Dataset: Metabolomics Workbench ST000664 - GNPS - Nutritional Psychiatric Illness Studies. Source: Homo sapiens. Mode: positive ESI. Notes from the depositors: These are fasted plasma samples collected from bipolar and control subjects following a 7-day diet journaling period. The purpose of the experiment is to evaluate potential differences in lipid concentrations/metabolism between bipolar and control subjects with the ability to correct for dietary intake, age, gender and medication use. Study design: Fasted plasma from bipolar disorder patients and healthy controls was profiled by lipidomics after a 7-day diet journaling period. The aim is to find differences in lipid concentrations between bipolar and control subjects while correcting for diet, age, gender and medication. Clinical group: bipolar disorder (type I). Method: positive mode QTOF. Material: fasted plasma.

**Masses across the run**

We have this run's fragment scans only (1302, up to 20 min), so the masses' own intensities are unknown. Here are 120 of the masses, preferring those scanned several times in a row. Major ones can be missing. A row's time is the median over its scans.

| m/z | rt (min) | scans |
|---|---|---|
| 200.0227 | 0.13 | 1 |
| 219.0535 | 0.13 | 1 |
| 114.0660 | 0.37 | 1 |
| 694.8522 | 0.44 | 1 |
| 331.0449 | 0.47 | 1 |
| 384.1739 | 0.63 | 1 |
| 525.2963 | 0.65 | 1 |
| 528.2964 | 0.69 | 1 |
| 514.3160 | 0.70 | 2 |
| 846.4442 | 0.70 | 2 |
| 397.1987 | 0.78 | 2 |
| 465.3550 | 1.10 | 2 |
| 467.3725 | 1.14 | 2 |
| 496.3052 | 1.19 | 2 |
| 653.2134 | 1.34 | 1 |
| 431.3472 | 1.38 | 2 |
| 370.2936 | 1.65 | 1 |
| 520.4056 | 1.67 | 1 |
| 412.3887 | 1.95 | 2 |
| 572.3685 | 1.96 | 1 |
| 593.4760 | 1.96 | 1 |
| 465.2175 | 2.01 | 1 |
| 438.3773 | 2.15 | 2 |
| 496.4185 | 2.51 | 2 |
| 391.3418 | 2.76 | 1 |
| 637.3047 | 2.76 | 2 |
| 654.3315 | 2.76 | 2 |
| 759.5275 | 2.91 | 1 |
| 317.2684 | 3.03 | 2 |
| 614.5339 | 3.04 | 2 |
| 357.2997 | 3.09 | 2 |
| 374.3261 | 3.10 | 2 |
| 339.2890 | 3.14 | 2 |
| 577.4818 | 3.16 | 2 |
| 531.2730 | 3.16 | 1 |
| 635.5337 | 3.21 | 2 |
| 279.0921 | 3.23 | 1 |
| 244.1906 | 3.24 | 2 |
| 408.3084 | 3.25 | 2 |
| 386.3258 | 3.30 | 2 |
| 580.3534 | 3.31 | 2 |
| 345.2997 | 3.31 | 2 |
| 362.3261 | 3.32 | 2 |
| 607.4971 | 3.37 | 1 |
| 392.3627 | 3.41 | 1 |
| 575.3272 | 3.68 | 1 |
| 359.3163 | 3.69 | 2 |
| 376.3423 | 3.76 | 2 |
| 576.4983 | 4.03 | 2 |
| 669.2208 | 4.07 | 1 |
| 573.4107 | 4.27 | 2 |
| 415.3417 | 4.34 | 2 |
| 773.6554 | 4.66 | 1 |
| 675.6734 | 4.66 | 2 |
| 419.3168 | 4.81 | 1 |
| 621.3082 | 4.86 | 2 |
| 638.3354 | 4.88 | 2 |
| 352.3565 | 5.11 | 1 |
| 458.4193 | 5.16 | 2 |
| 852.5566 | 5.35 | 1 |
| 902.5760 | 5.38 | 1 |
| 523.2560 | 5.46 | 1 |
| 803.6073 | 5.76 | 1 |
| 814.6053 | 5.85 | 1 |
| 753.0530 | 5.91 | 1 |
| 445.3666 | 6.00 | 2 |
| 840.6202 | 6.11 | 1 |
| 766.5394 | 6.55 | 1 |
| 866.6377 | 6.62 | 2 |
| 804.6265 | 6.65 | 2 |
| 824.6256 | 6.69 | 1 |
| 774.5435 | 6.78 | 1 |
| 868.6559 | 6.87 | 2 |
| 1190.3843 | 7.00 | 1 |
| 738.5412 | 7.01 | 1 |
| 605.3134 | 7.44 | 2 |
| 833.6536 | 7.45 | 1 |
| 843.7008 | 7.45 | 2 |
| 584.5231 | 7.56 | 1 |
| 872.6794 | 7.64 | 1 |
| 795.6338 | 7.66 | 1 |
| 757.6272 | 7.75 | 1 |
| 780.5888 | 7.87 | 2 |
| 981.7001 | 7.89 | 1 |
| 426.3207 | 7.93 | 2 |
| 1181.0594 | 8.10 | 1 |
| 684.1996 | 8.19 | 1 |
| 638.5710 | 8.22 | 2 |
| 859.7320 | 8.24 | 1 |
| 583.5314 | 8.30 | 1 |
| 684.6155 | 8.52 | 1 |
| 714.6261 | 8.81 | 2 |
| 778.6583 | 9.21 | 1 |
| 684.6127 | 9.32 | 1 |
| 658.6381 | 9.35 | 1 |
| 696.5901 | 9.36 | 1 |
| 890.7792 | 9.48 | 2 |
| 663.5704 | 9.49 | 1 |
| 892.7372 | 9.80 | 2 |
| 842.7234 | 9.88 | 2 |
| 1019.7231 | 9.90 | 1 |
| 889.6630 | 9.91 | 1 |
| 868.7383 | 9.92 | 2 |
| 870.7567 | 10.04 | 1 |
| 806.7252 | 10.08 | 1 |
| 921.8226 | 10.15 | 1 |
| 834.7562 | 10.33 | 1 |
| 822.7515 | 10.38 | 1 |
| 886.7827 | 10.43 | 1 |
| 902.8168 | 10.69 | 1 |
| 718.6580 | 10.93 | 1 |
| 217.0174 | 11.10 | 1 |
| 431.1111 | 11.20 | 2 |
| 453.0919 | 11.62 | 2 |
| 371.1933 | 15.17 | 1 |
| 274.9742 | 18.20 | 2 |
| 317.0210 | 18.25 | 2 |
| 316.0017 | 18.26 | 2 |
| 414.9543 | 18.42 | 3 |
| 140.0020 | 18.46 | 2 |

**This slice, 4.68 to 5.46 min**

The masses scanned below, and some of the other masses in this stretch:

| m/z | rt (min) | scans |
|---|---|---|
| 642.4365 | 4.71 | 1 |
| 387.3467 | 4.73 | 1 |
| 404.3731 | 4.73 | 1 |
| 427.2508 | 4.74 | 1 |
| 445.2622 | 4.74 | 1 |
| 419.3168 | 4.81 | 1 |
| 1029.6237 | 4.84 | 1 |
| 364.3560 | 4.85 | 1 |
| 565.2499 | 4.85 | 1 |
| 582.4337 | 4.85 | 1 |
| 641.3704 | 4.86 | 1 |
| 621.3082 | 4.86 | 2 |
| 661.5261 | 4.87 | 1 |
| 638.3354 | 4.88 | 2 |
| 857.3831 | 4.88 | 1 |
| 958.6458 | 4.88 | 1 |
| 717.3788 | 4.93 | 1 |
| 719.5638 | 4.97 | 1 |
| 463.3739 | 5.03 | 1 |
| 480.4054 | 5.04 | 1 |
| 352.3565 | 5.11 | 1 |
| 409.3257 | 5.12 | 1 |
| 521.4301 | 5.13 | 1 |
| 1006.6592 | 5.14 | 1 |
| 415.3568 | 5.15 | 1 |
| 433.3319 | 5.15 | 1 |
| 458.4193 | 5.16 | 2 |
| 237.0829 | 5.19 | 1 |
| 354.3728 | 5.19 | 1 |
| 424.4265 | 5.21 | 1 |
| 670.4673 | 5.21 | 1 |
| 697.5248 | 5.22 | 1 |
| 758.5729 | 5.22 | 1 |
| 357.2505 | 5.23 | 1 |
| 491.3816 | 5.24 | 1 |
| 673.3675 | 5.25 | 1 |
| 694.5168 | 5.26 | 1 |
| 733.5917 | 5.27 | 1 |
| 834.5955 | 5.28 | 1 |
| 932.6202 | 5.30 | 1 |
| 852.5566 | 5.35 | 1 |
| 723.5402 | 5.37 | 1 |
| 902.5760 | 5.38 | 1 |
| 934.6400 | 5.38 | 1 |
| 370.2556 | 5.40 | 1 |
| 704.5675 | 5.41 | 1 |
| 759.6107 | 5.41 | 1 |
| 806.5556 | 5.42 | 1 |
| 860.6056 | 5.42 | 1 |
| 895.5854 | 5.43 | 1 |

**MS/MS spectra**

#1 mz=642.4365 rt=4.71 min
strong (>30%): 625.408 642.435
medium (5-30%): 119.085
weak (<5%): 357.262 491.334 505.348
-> Formula candidates: C38H60NO7+ 0.82. If C38H60NO7+: fragment formulas: 625.408 C38H57O7+, 119.085 C9H11+. Losses from the precursor: NH3 to 625.408.

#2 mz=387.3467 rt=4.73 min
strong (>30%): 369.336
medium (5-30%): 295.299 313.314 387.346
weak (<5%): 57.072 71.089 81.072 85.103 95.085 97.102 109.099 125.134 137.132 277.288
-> The ion is C23H47O4+. Confidence 1.00. Likely class: Glycerolipids.
Peak assignments: 387.346 C23H47O4+ precursor | 369.336 C23H45O3+ | 295.299 C20H39O+ | 95.085 C7H11+ | 85.103 C6H13+

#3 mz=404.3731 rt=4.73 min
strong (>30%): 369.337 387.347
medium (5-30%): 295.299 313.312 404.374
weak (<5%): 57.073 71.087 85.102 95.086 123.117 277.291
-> Tentatively the lipid MG 20:0 (C23H46O4, [M+NH4]+). Confidence 0.52.
Peak assignments: 404.374 C23H50NO4+ precursor | 387.347 C23H47O4+ | 369.337 C23H45O3+ | 313.312 C20H41O2+ | 295.299 C20H39O+

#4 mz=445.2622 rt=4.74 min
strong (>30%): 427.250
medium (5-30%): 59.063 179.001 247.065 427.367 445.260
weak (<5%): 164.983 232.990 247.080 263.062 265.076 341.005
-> Formula candidates: C23H41O6S+ 0.25; C24H37N4O2S+ 0.19.

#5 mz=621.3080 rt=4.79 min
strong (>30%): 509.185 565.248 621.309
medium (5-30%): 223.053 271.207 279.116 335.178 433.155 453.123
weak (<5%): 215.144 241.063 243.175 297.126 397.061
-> Ion C33H51O7P2+, likely [M+H]+ of C33H50O7P2; structure open. Confidence 0.95. Likely class: Benzene and substituted derivatives.
Peak assignments: 621.309 C33H51O7P2+ precursor | 565.248 C29H43O7P2+ | 509.185 C25H35O7P2+ | 453.123 C21H27O7P2+ | 433.155 C19H31O7P2+ | 397.061 C17H19O7P2+ | 271.207 C19H27O+ | 215.144 C15H19O+

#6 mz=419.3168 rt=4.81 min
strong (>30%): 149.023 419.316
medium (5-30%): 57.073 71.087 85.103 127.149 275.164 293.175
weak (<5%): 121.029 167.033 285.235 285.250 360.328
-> [M+H]+ of C26H42O4; a weak lead is Diisononyl phthalate, CC(C)CCCCCCOC(=O)c1ccccc1C(=O)OCCCCCCC(C)C or something close to it. Confidence 0.54. Likely class: Benzene and substituted derivatives.
Peak assignments: 419.316 C26H43O4+ precursor | 293.175 C17H25O4+ | 275.164 C17H23O3+ | 167.033 C8H7O4+ | 149.023 C8H5O3+ | 127.149 C9H19+ | 121.029 C7H5O2+

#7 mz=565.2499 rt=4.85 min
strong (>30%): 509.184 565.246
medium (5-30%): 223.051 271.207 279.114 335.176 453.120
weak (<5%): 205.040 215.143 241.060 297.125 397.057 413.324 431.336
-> Tentative composition C29H43O7P2+. Confidence 0.58.
Peak assignments: 565.246 C29H43O7P2+ precursor | 509.184 C25H35O7P2+ | 453.120 C21H27O7P2+ | 271.207 C19H27O+ | 215.143 C15H19O+

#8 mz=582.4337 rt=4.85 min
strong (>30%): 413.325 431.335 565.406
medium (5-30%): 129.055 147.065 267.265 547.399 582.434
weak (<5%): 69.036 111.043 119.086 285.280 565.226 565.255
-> Tentative composition C33H60NO7+. Confidence 0.64.
Peak assignments: 582.434 C33H60NO7+ precursor | 565.406 C33H57O7+ | 547.399 C33H55O6+ | 431.335 C24H47O6+ | 413.325 C24H45O5+ | 147.065 C6H11O4+ | 129.055 C6H9O3+

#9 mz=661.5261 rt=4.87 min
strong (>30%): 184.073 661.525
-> Ion C36H74N2O6P+, likely [M+H]+ of C36H73N2O6P; structure open. Confidence 0.99. Likely class: Sphingolipids.
Peak assignments: 661.525 C36H74N2O6P+ precursor | 184.073 C5H15NO4P+

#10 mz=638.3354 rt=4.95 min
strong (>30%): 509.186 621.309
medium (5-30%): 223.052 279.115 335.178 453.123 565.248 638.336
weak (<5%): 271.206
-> Elutes with scan 5, and together they fit one molecule, C33H50O7P2, as [M+H]+ there and [M+NH4]+ here. So this ion is probably C33H54NO7P2+.
Peak assignments: 638.336 C33H54NO7P2+ precursor | 621.309 C33H51O7P2+ | 565.248 C29H43O7P2+ | 509.186 C25H35O7P2+ | 453.123 C21H27O7P2+ | 271.206 C19H27O+ | 223.052 C11H12O3P+
Structure candidates for C33H50O7P2 [M+NH4]+, most likely first: CC(C)(C)c1ccc(OP2OCC3(CO2)COP(=O)(Oc2ccc(C(C)(C)C)cc2C(C)(C)C)OC3)c(C(C)(C)C)c1: 39% | none of these: 61%

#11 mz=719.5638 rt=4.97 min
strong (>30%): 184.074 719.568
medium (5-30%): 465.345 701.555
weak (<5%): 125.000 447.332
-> Ion C39H80N2O7P+, likely [M+H]+ of C39H79N2O7P; structure open. Confidence 0.92.
Peak assignments: 719.568 C39H80N2O7P+ precursor | 701.555 C39H78N2O6P+ | 465.345 C23H50N2O5P+ | 184.074 C5H15NO4P+

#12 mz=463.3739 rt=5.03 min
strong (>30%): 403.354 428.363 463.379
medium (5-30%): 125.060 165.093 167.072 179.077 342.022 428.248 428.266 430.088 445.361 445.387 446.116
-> Tentative composition C29H51O4+. A better scan would help confirm this.

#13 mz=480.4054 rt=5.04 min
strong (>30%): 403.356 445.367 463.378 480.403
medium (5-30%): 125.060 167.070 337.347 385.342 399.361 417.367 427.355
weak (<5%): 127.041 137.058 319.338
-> The ion is C29H54NO4+. Confidence 0.99.
Peak assignments: 480.403 C29H54NO4+ precursor | 463.378 C29H51O4+ | 445.367 C29H49O3+ | 427.355 C29H47O2+ | 403.356 C27H47O2+ | 399.361 C28H47O+ | 337.347 C23H45O+ | 167.070 C9H11O3+ | 125.060 C7H9O2+

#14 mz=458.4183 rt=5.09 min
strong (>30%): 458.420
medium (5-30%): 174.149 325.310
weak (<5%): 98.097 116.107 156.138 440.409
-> Ion C27H56NO4+, likely [M+H]+ of C27H55NO4; structure open. Confidence 0.87. Likely class: Fatty Acyls. A better scan would help confirm this.
Peak assignments: 458.420 C27H56NO4+ precursor | 440.409 C27H54NO3+ | 325.310 C21H41O2+ | 174.149 C9H20NO2+ | 156.138 C9H18NO+ | 98.097 C6H12N+

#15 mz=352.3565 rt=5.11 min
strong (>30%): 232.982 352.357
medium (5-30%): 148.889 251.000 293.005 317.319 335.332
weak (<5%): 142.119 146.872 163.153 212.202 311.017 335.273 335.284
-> Tentative composition C23H46NO+. A better scan would help confirm this.

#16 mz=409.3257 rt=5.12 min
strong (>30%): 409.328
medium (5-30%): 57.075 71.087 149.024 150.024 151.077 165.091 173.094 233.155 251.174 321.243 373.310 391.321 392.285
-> By mass alone: 71.087 C5H11+.

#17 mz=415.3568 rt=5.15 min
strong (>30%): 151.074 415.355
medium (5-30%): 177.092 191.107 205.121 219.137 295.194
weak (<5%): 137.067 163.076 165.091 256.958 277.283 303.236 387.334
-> The ion is C28H47O2+. Confidence 0.99.
Peak assignments: 415.355 C28H47O2+ precursor | 219.137 C14H19O2+ | 205.121 C13H17O2+ | 191.107 C12H15O2+ | 177.092 C11H13O2+ | 165.091 C10H13O2+ | 163.076 C10H11O2+
Structure candidates for C28H46O2 [M+H]+, most likely first: CC(C)=CCCC(C)CCCC(C)CCCC1(C)CCc2cc(O)c(C)c(C)c2O1: 15% | CC(C)=CCCC(C)CCCC(C)CCCC1(C)CCc2c(C)c(O)cc(C)c2O1: 7% | none of these: 78%

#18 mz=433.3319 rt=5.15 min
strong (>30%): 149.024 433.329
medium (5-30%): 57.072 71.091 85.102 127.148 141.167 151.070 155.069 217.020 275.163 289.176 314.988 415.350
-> The ion is C27H45O4+. A better scan would help confirm this.

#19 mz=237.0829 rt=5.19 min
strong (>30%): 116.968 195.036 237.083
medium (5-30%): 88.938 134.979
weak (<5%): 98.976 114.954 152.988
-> Likely inorganic or metal-containing ion. Confidence 0.93.

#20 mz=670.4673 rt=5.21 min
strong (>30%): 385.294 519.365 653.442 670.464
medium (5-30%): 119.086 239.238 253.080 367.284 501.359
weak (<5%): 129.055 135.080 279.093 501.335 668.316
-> Tentative composition C40H64NO7+. Confidence 0.62.
Peak assignments: 670.464 C40H64NO7+ precursor | 653.442 C40H61O7+ | 519.365 C31H51O6+ | 501.359 C31H49O5+ | 385.294 C22H41O5+ | 367.284 C22H39O4+ | 239.238 C16H31O+ | 129.055 C6H9O3+ | 119.086 C9H11+

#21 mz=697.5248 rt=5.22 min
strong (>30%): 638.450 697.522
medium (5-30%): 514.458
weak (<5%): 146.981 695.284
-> Lipid SM 32:1;O2 (C37H75N2O6P, [M+Na]+); chains and positions are not fixed. Confidence 0.97.
Peak assignments: 697.522 C37H75N2NaO6P+ precursor | 638.450 C34H66NNaO6P+

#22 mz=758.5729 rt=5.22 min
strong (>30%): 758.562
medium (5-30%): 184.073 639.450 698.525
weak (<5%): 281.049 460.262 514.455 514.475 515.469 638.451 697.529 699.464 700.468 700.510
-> Level 3: PC 34:2 | C42H80NO8P | [M+H]+.
Peak assignments: 758.562 C42H81NO8P+ precursor | 515.469 C31H63O5+ | 184.073 C5H15NO4P+

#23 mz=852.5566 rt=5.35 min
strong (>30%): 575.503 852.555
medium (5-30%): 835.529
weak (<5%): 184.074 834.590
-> Ion C43H83NO13P+, likely [M+NH4]+ of C43H79O13P; structure open. Confidence 0.97. Likely class: Glycerophospholipids.
Peak assignments: 852.555 C43H83NO13P+ precursor | 835.529 C43H80O13P+ | 575.503 C37H67O4+ | 184.074 C5H15NO4P+

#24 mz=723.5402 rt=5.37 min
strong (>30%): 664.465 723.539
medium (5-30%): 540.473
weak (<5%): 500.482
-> Tentatively the lipid SM 34:2;O2 (C39H77N2O6P, [M+Na]+). Confidence 0.56.
Peak assignments: 723.539 C39H77N2NaO6P+ precursor | 664.465 C36H68NNaO6P+

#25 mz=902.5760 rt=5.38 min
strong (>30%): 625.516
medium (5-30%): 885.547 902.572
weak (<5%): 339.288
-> Ion C47H85NO13P+, likely [M+NH4]+ of C47H81O13P; structure open. Confidence 1.00. Likely class: Glycerophospholipids.
Peak assignments: 902.572 C47H85NO13P+ precursor | 885.547 C47H82O13P+

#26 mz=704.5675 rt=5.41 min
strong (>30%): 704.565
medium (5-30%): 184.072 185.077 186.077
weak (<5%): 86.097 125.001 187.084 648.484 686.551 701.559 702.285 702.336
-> Tentative composition C38H79N3O6P+. This ion alone may not settle the call.

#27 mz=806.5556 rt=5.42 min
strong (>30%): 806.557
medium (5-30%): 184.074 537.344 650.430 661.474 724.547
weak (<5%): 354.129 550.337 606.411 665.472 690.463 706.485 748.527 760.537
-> Tentative composition C42H81NO11P+. Confidence 0.51.
Peak assignments: 806.557 C42H81NO11P+ precursor | 724.547 C38H79NO9P+ | 661.474 C39H65O8+ | 606.411 C31H61NO8P+ | 550.337 C23H53NO11P+ | 184.074 C5H15NO4P+

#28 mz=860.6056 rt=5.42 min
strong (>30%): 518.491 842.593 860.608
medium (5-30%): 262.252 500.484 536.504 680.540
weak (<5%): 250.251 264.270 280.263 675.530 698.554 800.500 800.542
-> The ion is C46H86NO13+. Confidence 1.00. Likely class: Sphingolipids.
Peak assignments: 860.608 C46H86NO13+ precursor | 536.504 C34H66NO3+ | 518.491 C34H64NO2+ | 500.484 C34H62NO+ | 262.252 C18H32N+

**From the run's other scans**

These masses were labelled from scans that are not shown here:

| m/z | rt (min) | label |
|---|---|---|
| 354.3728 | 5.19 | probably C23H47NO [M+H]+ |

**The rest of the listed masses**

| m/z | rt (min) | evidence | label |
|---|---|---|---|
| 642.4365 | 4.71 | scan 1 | no label |
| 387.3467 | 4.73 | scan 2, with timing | probably [M+H]+ of the molecule that gives 404.3731 (tentatively MG 20:0) |
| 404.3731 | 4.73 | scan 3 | tentatively MG 20:0, C23H46O4 [M+NH4]+ |
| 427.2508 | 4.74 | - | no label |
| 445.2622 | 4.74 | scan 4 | no label |
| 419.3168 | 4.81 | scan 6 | tentatively Diisononyl phthalate or an isomer, C26H42O4 [M+H]+, usually a lab contaminant |
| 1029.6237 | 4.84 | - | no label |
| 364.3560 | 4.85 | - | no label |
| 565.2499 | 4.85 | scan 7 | tentatively C29H43O7P2+ |
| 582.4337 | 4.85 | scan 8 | tentatively C33H60NO7+ |
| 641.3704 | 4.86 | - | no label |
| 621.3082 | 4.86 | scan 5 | probably C33H50O7P2 [M+H]+ |
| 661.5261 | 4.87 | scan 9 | probably C36H73N2O6P [M+H]+ |
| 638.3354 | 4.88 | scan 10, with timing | probably [M+NH4]+ of the molecule that gives 621.3082 (C33H50O7P2) |
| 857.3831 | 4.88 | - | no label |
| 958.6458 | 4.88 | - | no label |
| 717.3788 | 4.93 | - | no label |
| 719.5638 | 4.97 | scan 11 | probably C39H79N2O7P [M+H]+ |
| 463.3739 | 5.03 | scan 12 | tentatively C29H51O4+ |
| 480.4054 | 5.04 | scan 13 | C29H54NO4+ |
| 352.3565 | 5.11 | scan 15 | tentatively C23H46NO+ |
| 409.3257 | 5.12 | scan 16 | no label |
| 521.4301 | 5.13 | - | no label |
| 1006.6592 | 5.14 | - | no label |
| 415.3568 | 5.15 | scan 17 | C28H47O2+ |
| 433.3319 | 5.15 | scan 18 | probably C27H45O4+ |
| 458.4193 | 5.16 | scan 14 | probably C27H55NO4 [M+H]+ |
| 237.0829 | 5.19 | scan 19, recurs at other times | probably an inorganic or metal-containing ion (perhaps background, or a peak's tail) |
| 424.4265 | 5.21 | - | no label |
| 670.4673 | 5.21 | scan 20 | tentatively C40H64NO7+ |
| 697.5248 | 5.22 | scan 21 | SM 32:1;O2, C37H75N2O6P [M+Na]+ |
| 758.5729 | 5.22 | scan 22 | PC 34:2, C42H80NO8P [M+H]+ |
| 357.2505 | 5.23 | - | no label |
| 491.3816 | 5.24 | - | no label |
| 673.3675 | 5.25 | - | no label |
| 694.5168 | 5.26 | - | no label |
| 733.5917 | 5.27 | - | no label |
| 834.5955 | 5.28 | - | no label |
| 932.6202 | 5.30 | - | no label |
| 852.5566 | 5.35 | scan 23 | probably C43H79O13P [M+NH4]+ |
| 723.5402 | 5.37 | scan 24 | tentatively SM 34:2;O2, C39H77N2O6P [M+Na]+ |
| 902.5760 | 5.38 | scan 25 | probably C47H81O13P [M+NH4]+ |
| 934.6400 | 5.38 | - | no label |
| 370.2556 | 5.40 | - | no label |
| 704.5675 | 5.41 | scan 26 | tentatively C38H79N3O6P+ |
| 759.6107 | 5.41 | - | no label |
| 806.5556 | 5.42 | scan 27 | tentatively C42H81NO11P+ |
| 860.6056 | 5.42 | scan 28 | C46H86NO13+ |
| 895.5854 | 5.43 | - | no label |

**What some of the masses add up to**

- At 4.73 min, 2 masses probably come from one molecule, tentatively MG 20:0 (C23H46O4): 404.3731 [M+NH4]+ and 387.3467 [M+H]+.
- At 4.86 min, 2 masses probably come from one molecule, C33H50O7P2: 621.3082 [M+H]+ and 638.3354 [M+NH4]+.